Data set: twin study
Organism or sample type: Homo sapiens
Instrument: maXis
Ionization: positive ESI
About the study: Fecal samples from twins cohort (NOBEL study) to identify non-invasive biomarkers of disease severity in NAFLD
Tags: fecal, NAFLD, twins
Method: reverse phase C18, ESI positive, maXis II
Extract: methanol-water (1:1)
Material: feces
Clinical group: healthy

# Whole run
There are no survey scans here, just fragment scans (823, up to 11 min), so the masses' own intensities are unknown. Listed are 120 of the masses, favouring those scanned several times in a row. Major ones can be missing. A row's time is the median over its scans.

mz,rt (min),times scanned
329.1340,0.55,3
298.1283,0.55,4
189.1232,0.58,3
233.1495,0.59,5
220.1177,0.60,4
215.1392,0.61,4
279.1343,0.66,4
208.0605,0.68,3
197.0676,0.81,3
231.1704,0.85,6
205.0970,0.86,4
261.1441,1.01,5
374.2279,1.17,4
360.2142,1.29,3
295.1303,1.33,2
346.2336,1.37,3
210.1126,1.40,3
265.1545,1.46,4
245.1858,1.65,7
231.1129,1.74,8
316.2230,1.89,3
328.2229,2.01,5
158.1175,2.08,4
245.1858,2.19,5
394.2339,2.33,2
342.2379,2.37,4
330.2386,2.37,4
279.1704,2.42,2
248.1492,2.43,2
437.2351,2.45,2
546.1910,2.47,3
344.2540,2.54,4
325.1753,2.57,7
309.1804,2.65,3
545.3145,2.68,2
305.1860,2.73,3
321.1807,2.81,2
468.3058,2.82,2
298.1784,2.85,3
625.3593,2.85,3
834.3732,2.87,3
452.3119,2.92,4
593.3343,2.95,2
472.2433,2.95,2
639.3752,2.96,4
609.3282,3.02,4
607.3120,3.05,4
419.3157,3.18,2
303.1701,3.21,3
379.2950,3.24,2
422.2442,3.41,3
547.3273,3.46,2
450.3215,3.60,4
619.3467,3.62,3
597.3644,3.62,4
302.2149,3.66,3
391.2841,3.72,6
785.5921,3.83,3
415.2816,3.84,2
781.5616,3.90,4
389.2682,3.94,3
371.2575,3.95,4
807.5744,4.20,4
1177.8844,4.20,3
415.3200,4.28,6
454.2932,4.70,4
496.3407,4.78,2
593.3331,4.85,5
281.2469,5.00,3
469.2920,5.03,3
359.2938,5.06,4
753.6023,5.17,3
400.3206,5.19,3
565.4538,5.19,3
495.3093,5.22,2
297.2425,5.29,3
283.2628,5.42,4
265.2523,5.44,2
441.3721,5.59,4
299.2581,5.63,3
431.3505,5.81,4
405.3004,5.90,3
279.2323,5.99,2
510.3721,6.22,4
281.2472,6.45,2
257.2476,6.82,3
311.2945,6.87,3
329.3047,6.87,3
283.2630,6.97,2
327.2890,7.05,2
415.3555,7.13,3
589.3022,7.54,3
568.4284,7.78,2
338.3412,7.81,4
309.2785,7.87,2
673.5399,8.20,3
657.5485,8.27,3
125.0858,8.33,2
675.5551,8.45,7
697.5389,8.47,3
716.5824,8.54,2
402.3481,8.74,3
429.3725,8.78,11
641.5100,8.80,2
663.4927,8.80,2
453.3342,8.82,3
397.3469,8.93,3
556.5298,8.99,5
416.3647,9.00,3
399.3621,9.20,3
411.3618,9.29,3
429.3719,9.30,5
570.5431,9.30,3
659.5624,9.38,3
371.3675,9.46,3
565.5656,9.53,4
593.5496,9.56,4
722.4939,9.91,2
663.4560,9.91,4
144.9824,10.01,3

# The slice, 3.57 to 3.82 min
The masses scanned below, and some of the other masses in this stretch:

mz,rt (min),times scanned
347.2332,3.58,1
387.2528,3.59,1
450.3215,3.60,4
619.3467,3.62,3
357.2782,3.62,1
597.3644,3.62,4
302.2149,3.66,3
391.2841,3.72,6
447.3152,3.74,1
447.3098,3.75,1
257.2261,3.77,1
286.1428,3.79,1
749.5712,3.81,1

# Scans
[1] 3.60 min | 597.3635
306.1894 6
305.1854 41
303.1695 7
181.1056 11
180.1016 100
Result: Likely Stercobilinogen, CCC1C(=O)NC(Cc2[nH]c(Cc3[nH]c(CC4NC(=O)C(C)C4CC)c(C)c3CCC(=O)O)c(CCC(=O)O)c2C)C1C (C33H48N4O6, [M+H]+). Confidence 0.72. Likely class: Tetrapyrroles and derivatives.
Annotated peaks:
  m/z 180.1016 C10H14NO2+
  m/z 303.1695 C17H23N2O3+
  m/z 305.1854 C17H25N2O3+
Chance of each structure for C33H48N4O6 [M+H]+:
  Stercobilinogen, CCC1C(=O)NC(Cc2[nH]c(Cc3[nH]c(CC4NC(=O)C(C)C4CC)c(C)c3CCC(=O)O)c(CCC(=O)O)c2C)C1C: 72%
  something else: 28%

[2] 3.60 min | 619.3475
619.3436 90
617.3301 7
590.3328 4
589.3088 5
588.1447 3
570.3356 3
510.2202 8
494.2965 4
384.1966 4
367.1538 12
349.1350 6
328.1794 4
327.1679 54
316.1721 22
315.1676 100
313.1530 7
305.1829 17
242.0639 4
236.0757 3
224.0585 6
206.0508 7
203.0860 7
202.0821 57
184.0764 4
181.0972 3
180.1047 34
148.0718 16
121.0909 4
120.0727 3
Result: Elutes with scan 1, and together they fit one molecule, C33H48N4O6, as [M+H]+ there and [M+Na]+ here. [M+Na]+ of C33H48N4O6; best candidate, uncertain: Stercobilinogen, CCC1C(=O)NC(Cc2[nH]c(Cc3[nH]c(CC4NC(=O)C(C)C4CC)c(C)c3CCC(=O)O)c(CCC(=O)O)c2C)C1C. A better scan would help confirm this. Confidence 0.69.
Annotated peaks:
  m/z 148.0718 C4H10N3O3+
  m/z 184.0764 C12H10NO+
  m/z 202.0821 C7H12N3O4+
  m/z 349.1350 C15H22N2NaO6+
  m/z 367.1538 C22H23O5+
  m/z 619.3436 C33H48N4NaO6+ (precursor)
Chance of each structure for C33H48N4O6 [M+Na]+:
  Stercobilinogen, CCC1C(=O)NC(Cc2[nH]c(Cc3[nH]c(CC4NC(=O)C(C)C4CC)c(C)c3CCC(=O)O)c(CCC(=O)O)c2C)C1C: 69%
  something else: 31%

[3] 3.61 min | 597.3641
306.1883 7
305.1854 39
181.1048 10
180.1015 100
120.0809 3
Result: Likely Stercobilinogen, CCC1C(=O)NC(Cc2[nH]c(Cc3[nH]c(CC4NC(=O)C(C)C4CC)c(C)c3CCC(=O)O)c(CCC(=O)O)c2C)C1C (C33H48N4O6, [M+H]+). Confidence 0.72. Likely class: Tetrapyrroles and derivatives.
Annotated peaks:
  m/z 180.1015 C10H14NO2+
  m/z 305.1854 C17H25N2O3+
Chance of each structure for C33H48N4O6 [M+H]+:
  Stercobilinogen, CCC1C(=O)NC(Cc2[nH]c(Cc3[nH]c(CC4NC(=O)C(C)C4CC)c(C)c3CCC(=O)O)c(CCC(=O)O)c2C)C1C: 72%
  something else: 28%

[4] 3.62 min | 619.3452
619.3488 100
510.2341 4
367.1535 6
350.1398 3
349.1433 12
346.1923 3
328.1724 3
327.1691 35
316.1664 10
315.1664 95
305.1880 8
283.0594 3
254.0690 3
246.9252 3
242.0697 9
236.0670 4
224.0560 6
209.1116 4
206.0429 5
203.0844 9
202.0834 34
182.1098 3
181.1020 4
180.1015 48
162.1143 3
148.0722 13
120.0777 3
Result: Comes out with scan 1, and the two masses fit one molecule, C33H48N4O6, as [M+H]+ there and [M+Na]+ here. [M+Na]+ of C33H48N4O6; best candidate, uncertain: Stercobilinogen, CCC1C(=O)NC(Cc2[nH]c(Cc3[nH]c(CC4NC(=O)C(C)C4CC)c(C)c3CCC(=O)O)c(CCC(=O)O)c2C)C1C. Confidence 0.70. Likely class: Tetrapyrroles and derivatives.
Annotated peaks:
  m/z 180.1015 C10H14NO2+
  m/z 202.0834 C10H13NNaO2+
  m/z 224.0560 C10H10NO5+
  m/z 349.1433 C22H21O4+
  m/z 367.1535 C22H23O5+
  m/z 619.3488 C33H48N4NaO6+ (precursor)
Chance of each structure for C33H48N4O6 [M+Na]+:
  Stercobilinogen, CCC1C(=O)NC(Cc2[nH]c(Cc3[nH]c(CC4NC(=O)C(C)C4CC)c(C)c3CCC(=O)O)c(CCC(=O)O)c2C)C1C: 70%
  something else: 30%

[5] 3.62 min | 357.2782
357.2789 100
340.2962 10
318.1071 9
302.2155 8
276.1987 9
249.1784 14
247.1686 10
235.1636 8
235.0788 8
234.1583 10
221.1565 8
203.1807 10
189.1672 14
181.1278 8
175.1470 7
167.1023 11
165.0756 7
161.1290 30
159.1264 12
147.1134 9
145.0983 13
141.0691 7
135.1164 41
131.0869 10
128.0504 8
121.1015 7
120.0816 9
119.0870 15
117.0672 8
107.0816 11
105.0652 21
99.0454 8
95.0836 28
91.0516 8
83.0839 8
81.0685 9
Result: Fragments with one fitting formula: 141.0691 C11H9+, 135.1164 C10H15+, 121.1015 C9H13+, 120.0816 C8H10N+, 105.0652 C3H9N2O2+. Possible markers: 120.0816 (phenylalanine immonium). No formula scored well. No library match.

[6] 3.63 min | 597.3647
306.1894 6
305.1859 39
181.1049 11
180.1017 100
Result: Likely Stercobilinogen, CCC1C(=O)NC(Cc2[nH]c(Cc3[nH]c(CC4NC(=O)C(C)C4CC)c(C)c3CCC(=O)O)c(CCC(=O)O)c2C)C1C (C33H48N4O6, [M+H]+). Confidence 0.72. Likely class: Tetrapyrroles and derivatives.
Annotated peaks:
  m/z 180.1017 C10H14NO2+
  m/z 305.1859 C17H25N2O3+
Chance of each structure for C33H48N4O6 [M+H]+:
  Stercobilinogen, CCC1C(=O)NC(Cc2[nH]c(Cc3[nH]c(CC4NC(=O)C(C)C4CC)c(C)c3CCC(=O)O)c(CCC(=O)O)c2C)C1C: 72%
  something else: 28%

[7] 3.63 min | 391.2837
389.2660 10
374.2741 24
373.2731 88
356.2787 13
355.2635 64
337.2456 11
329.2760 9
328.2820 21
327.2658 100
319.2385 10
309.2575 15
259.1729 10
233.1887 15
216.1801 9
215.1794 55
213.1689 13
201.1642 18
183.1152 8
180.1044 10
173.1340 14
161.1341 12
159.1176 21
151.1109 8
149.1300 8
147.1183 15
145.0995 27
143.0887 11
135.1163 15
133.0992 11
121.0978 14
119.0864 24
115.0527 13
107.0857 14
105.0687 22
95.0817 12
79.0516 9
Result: [M+H]+ of C24H38O4; a weak lead is 12-Ketolithocholic acid, CC(CCC(=O)O)C1CCC2C3CCC4CC(O)CCC4(C)C3CC(=O)C12C or something close to it. Confidence 0.51. Likely class: Steroids and steroid derivatives.
Annotated peaks:
  m/z 105.0687 C8H9+
  m/z 107.0857 C8H11+
  m/z 135.1163 C10H15+
  m/z 151.1109 C10H15O+
  m/z 201.1642 C15H21+
  m/z 215.1794 C16H23+
  m/z 233.1887 C16H25O+
  m/z 309.2575 C23H33+
  m/z 327.2658 C23H35O+
  m/z 355.2635 C24H35O2+
  m/z 373.2731 C24H37O3+
Chance of each structure for C24H38O4 [M+H]+:
  12-Ketolithocholic acid, CC(CCC(=O)O)C1CCC2C3CCC4CC(O)CCC4(C)C3CC(=O)C12C: 23%
  3beta-Hydroxy-11-oxo-5beta-cholan-24-oic Acid, CC(CCC(=O)O)C1CCC2C3CCC4CC(O)CCC4(C)C3C(=O)CC12C: 8%
  3a,7k-chenodeoxy-cholic-acid, CC(CCC(=O)O)C1CCC2C3C(=O)CC4CC(O)CCC4(C)C3CCC12C: 5%
  something else: 64%

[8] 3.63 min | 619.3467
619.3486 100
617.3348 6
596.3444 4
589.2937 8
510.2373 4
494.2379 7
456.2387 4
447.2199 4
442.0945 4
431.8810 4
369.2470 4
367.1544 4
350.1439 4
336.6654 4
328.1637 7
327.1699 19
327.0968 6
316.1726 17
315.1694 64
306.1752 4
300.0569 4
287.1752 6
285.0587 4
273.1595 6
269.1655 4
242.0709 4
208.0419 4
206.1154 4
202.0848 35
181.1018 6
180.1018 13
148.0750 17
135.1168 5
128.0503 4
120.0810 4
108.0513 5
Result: Comes out with scan 1, and the two masses fit one molecule, C33H48N4O6, as [M+H]+ there and [M+Na]+ here. Likely Stercobilinogen, CCC1C(=O)NC(Cc2[nH]c(Cc3[nH]c(CC4NC(=O)C(C)C4CC)c(C)c3CCC(=O)O)c(CCC(=O)O)c2C)C1C (C33H48N4O6, [M+Na]+). A better scan would help confirm this. Confidence 0.72.
Annotated peaks:
  m/z 120.0810 C8H10N+
  m/z 135.1168 C10H15+
  m/z 148.0750 C9H10NO+
  m/z 180.1018 C10H14NO2+
  m/z 181.1018 C14H13+
  m/z 206.1154 C10H17NNaO2+
  m/z 269.1655 C17H21N2O+
  m/z 285.0587 C11H10N4NaO4+
  m/z 367.1544 C22H23O5+
  m/z 447.2199 C20H32N4NaO6+
  m/z 619.3486 C33H48N4NaO6+ (precursor)
Chance of each structure for C33H48N4O6 [M+Na]+:
  Stercobilinogen, CCC1C(=O)NC(Cc2[nH]c(Cc3[nH]c(CC4NC(=O)C(C)C4CC)c(C)c3CCC(=O)O)c(CCC(=O)O)c2C)C1C: 72%
  something else: 28%

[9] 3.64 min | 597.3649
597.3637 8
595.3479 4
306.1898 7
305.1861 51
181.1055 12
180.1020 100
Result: Likely Stercobilinogen, CCC1C(=O)NC(Cc2[nH]c(Cc3[nH]c(CC4NC(=O)C(C)C4CC)c(C)c3CCC(=O)O)c(CCC(=O)O)c2C)C1C (C33H48N4O6, [M+H]+). Confidence 0.72. Likely class: Tetrapyrroles and derivatives.
Annotated peaks:
  m/z 180.1020 C10H14NO2+
  m/z 305.1861 C17H25N2O3+
  m/z 597.3637 C33H49N4O6+ (precursor)
Chance of each structure for C33H48N4O6 [M+H]+:
  Stercobilinogen, CCC1C(=O)NC(Cc2[nH]c(Cc3[nH]c(CC4NC(=O)C(C)C4CC)c(C)c3CCC(=O)O)c(CCC(=O)O)c2C)C1C: 72%
  something else: 28%

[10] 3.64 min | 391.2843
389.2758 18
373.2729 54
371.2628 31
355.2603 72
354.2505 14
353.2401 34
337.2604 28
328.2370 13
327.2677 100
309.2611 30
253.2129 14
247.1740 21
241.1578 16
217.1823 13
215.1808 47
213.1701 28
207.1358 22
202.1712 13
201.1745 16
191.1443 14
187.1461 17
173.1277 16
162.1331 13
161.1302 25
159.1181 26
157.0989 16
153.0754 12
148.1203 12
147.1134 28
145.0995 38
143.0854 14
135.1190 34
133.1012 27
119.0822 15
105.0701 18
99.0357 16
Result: The ion is C24H39O4+. Some main peaks are unassigned, so the spectrum may be mixed.

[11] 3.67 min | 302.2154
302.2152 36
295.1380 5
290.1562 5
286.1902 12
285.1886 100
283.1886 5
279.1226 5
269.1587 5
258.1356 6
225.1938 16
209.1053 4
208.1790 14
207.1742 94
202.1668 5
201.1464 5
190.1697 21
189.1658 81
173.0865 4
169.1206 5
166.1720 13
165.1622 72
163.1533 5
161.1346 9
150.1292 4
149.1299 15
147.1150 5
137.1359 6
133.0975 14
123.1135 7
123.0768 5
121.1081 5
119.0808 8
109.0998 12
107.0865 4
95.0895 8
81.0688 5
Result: Losses from the precursor: NH3 to 285.1886. Formula candidates: C16H32NO2S+, score 0.52. Top candidate: [M+H]+ of C16H31NO2S. Assuming C16H32NO2S+: fragment formulas: 285.1886 C16H29O2S+, 207.1742 C14H23O+, 189.1658 C11H25S+, 161.1346 C9H21S+, 81.0688 C6H9+. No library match.

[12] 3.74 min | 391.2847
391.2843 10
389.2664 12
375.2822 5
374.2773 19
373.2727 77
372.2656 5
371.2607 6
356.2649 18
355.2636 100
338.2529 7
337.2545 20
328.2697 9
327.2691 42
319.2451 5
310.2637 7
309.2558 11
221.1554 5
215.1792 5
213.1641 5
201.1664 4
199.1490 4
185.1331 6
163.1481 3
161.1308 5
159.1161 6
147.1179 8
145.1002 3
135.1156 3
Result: [M+H]+ of C24H38O4; best candidate, uncertain: 12-Ketolithocholic acid, CC(CCC(=O)O)C1CCC2C3CCC4CC(O)CCC4(C)C3CC(=O)C12C. Confidence 0.58. Likely class: Steroids and steroid derivatives.
Annotated peaks:
  m/z 159.1161 C12H15+
  m/z 185.1331 C14H17+
  m/z 213.1641 C16H21+
  m/z 215.1792 C16H23+
  m/z 309.2558 C23H33+
  m/z 327.2691 C23H35O+
  m/z 355.2636 C24H35O2+
  m/z 373.2727 C24H37O3+
  m/z 391.2843 C24H39O4+ (precursor)
Chance of each structure for C24H38O4 [M+H]+:
  12-Ketolithocholic acid, CC(CCC(=O)O)C1CCC2C3CCC4CC(O)CCC4(C)C3CC(=O)C12C: 58%
  CC(CCC(=O)O)C1CCC2C3CCC4CCCCC4(C)C3C(=O)C(O)C12C: 7%
  3beta-Hydroxy-11-oxo-5beta-cholan-24-oic Acid, CC(CCC(=O)O)C1CCC2C3CCC4CC(O)CCC4(C)C3C(=O)CC12C: 4%
  3a,7k-chenodeoxy-cholic-acid, CC(CCC(=O)O)C1CCC2C3C(=O)CC4CC(O)CCC4(C)C3CCC12C: 4%
  7beta-Hydroxy-12-oxo-5beta-cholan-24-oic Acid, CC(CCC(=O)O)C1CCC2C3C(O)CC4CCCCC4(C)C3CC(=O)C12C: 4%
  something else: 23%

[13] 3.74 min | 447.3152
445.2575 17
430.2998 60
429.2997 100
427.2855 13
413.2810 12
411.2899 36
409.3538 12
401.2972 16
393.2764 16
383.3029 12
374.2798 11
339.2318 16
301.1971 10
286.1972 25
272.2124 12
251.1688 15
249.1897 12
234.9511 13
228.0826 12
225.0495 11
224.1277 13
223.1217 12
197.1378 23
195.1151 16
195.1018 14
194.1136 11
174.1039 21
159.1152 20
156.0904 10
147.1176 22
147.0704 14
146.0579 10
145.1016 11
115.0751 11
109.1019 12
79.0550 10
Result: Fragments with one fitting formula: 145.1016 C11H13+, 109.1019 C8H13+, 79.0550 C6H7+. No formula scored well. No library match.

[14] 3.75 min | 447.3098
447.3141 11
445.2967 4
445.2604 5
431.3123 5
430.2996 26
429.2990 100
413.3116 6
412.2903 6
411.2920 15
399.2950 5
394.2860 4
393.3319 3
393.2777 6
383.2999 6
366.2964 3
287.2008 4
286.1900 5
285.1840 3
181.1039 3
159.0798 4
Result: Likely formula C27H42O5 ([M+H]+, ion C27H43O5+). Confidence 0.89. Likely class: Steroids and steroid derivatives.
Annotated peaks:
  m/z 159.0798 C11H11O+
  m/z 393.2777 C27H37O2+
  m/z 429.2990 C27H41O4+
  m/z 447.3141 C27H43O5+ (precursor)
Chance of each structure for C27H42O5 [M+H]+:
  CC1CCC2(OC1)OC1CC3C4CCC5CC(O)CCC5(C)C4C(=O)C(O)C3(C)C1C2C: 22%
  CC(CCC(=O)O)C1CCC2(C)C3C(=O)CC4C(C)(C)C(O)CCC4(C)C3C(=O)CC12C: 10%
  Leontogenin, CC1CCC2(OC1)OC1CC3C4C(CCC3(C)C1C2C)C1(C)CCC(O)CC1(O)C4C=O: 5%
  something else: 63%

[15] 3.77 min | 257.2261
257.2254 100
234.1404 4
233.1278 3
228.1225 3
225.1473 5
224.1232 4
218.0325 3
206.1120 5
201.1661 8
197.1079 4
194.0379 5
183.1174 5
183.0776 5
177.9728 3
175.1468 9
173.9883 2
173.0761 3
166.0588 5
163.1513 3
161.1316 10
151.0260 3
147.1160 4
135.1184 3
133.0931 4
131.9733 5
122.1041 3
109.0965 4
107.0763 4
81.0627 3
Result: Ion formula probably C19H29+.

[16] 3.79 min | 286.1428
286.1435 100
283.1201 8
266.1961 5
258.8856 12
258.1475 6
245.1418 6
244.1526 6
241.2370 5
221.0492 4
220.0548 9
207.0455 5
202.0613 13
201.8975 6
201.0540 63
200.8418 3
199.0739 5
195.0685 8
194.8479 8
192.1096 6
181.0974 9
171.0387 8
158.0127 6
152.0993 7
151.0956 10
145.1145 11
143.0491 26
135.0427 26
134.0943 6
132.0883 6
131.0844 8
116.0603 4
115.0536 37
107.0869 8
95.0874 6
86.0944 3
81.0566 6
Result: [M+H]+ of C17H19NO3; best candidate, uncertain: Piperine, O=C(C=CC=Cc1ccc2c(c1)OCO2)N1CCCCC1. Confidence 0.56. Likely class: Benzodioxoles.
Annotated peaks:
  m/z 115.0536 C9H7+
  m/z 131.0844 C10H11+
  m/z 143.0491 C10H7O+
  m/z 195.0685 C13H9NO+•
  m/z 199.0739 C13H11O2+
  m/z 201.0540 C12H9O3+
  m/z 202.0613 C12H10O3+•
  m/z 258.1475 C16H20NO2+
  m/z 286.1435 C17H20NO3+ (precursor)
Chance of each structure for C17H19NO3 [M+H]+:
  Piperine, O=C(C=CC=Cc1ccc2c(c1)OCO2)N1CCCCC1: 56%
  CC1CCCN1C(=O)C=CC=Cc1ccc2c(c1)OCO2: 4%
  5-(1,3-benzodioxol-5-yl)-N-cyclopentylpenta-2,4-dienamide, O=C(C=CC=Cc1ccc2c(c1)OCO2)NC1CCCC1: 4%
  something else: 36%

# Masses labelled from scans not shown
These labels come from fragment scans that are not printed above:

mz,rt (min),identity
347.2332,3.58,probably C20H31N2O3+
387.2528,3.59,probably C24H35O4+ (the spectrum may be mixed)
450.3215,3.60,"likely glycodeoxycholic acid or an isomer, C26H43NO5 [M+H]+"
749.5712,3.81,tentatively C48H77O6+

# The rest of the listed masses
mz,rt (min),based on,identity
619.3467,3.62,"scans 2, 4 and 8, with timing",probably [M+Na]+ of the molecule that gives 597.3644 (likely Stercobilinogen)
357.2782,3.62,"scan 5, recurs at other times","no label (perhaps background, or a peak's tail)"
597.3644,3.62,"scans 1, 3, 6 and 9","likely Stercobilinogen, C33H48N4O6 [M+H]+"
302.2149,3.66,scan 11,no label
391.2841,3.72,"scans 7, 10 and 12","tentatively 12-Ketolithocholic acid or an isomer, C24H38O4 [M+H]+"
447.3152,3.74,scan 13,no label
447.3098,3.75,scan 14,probably C27H42O5 [M+H]+
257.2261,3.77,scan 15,tentatively C19H29+
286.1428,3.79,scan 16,"tentatively Piperine, C17H19NO3 [M+H]+"

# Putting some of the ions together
- At 3.62 min, 2 masses probably come from one molecule, likely Stercobilinogen (C33H48N4O6): 597.3644 [M+H]+ and 619.3467 [M+Na]+.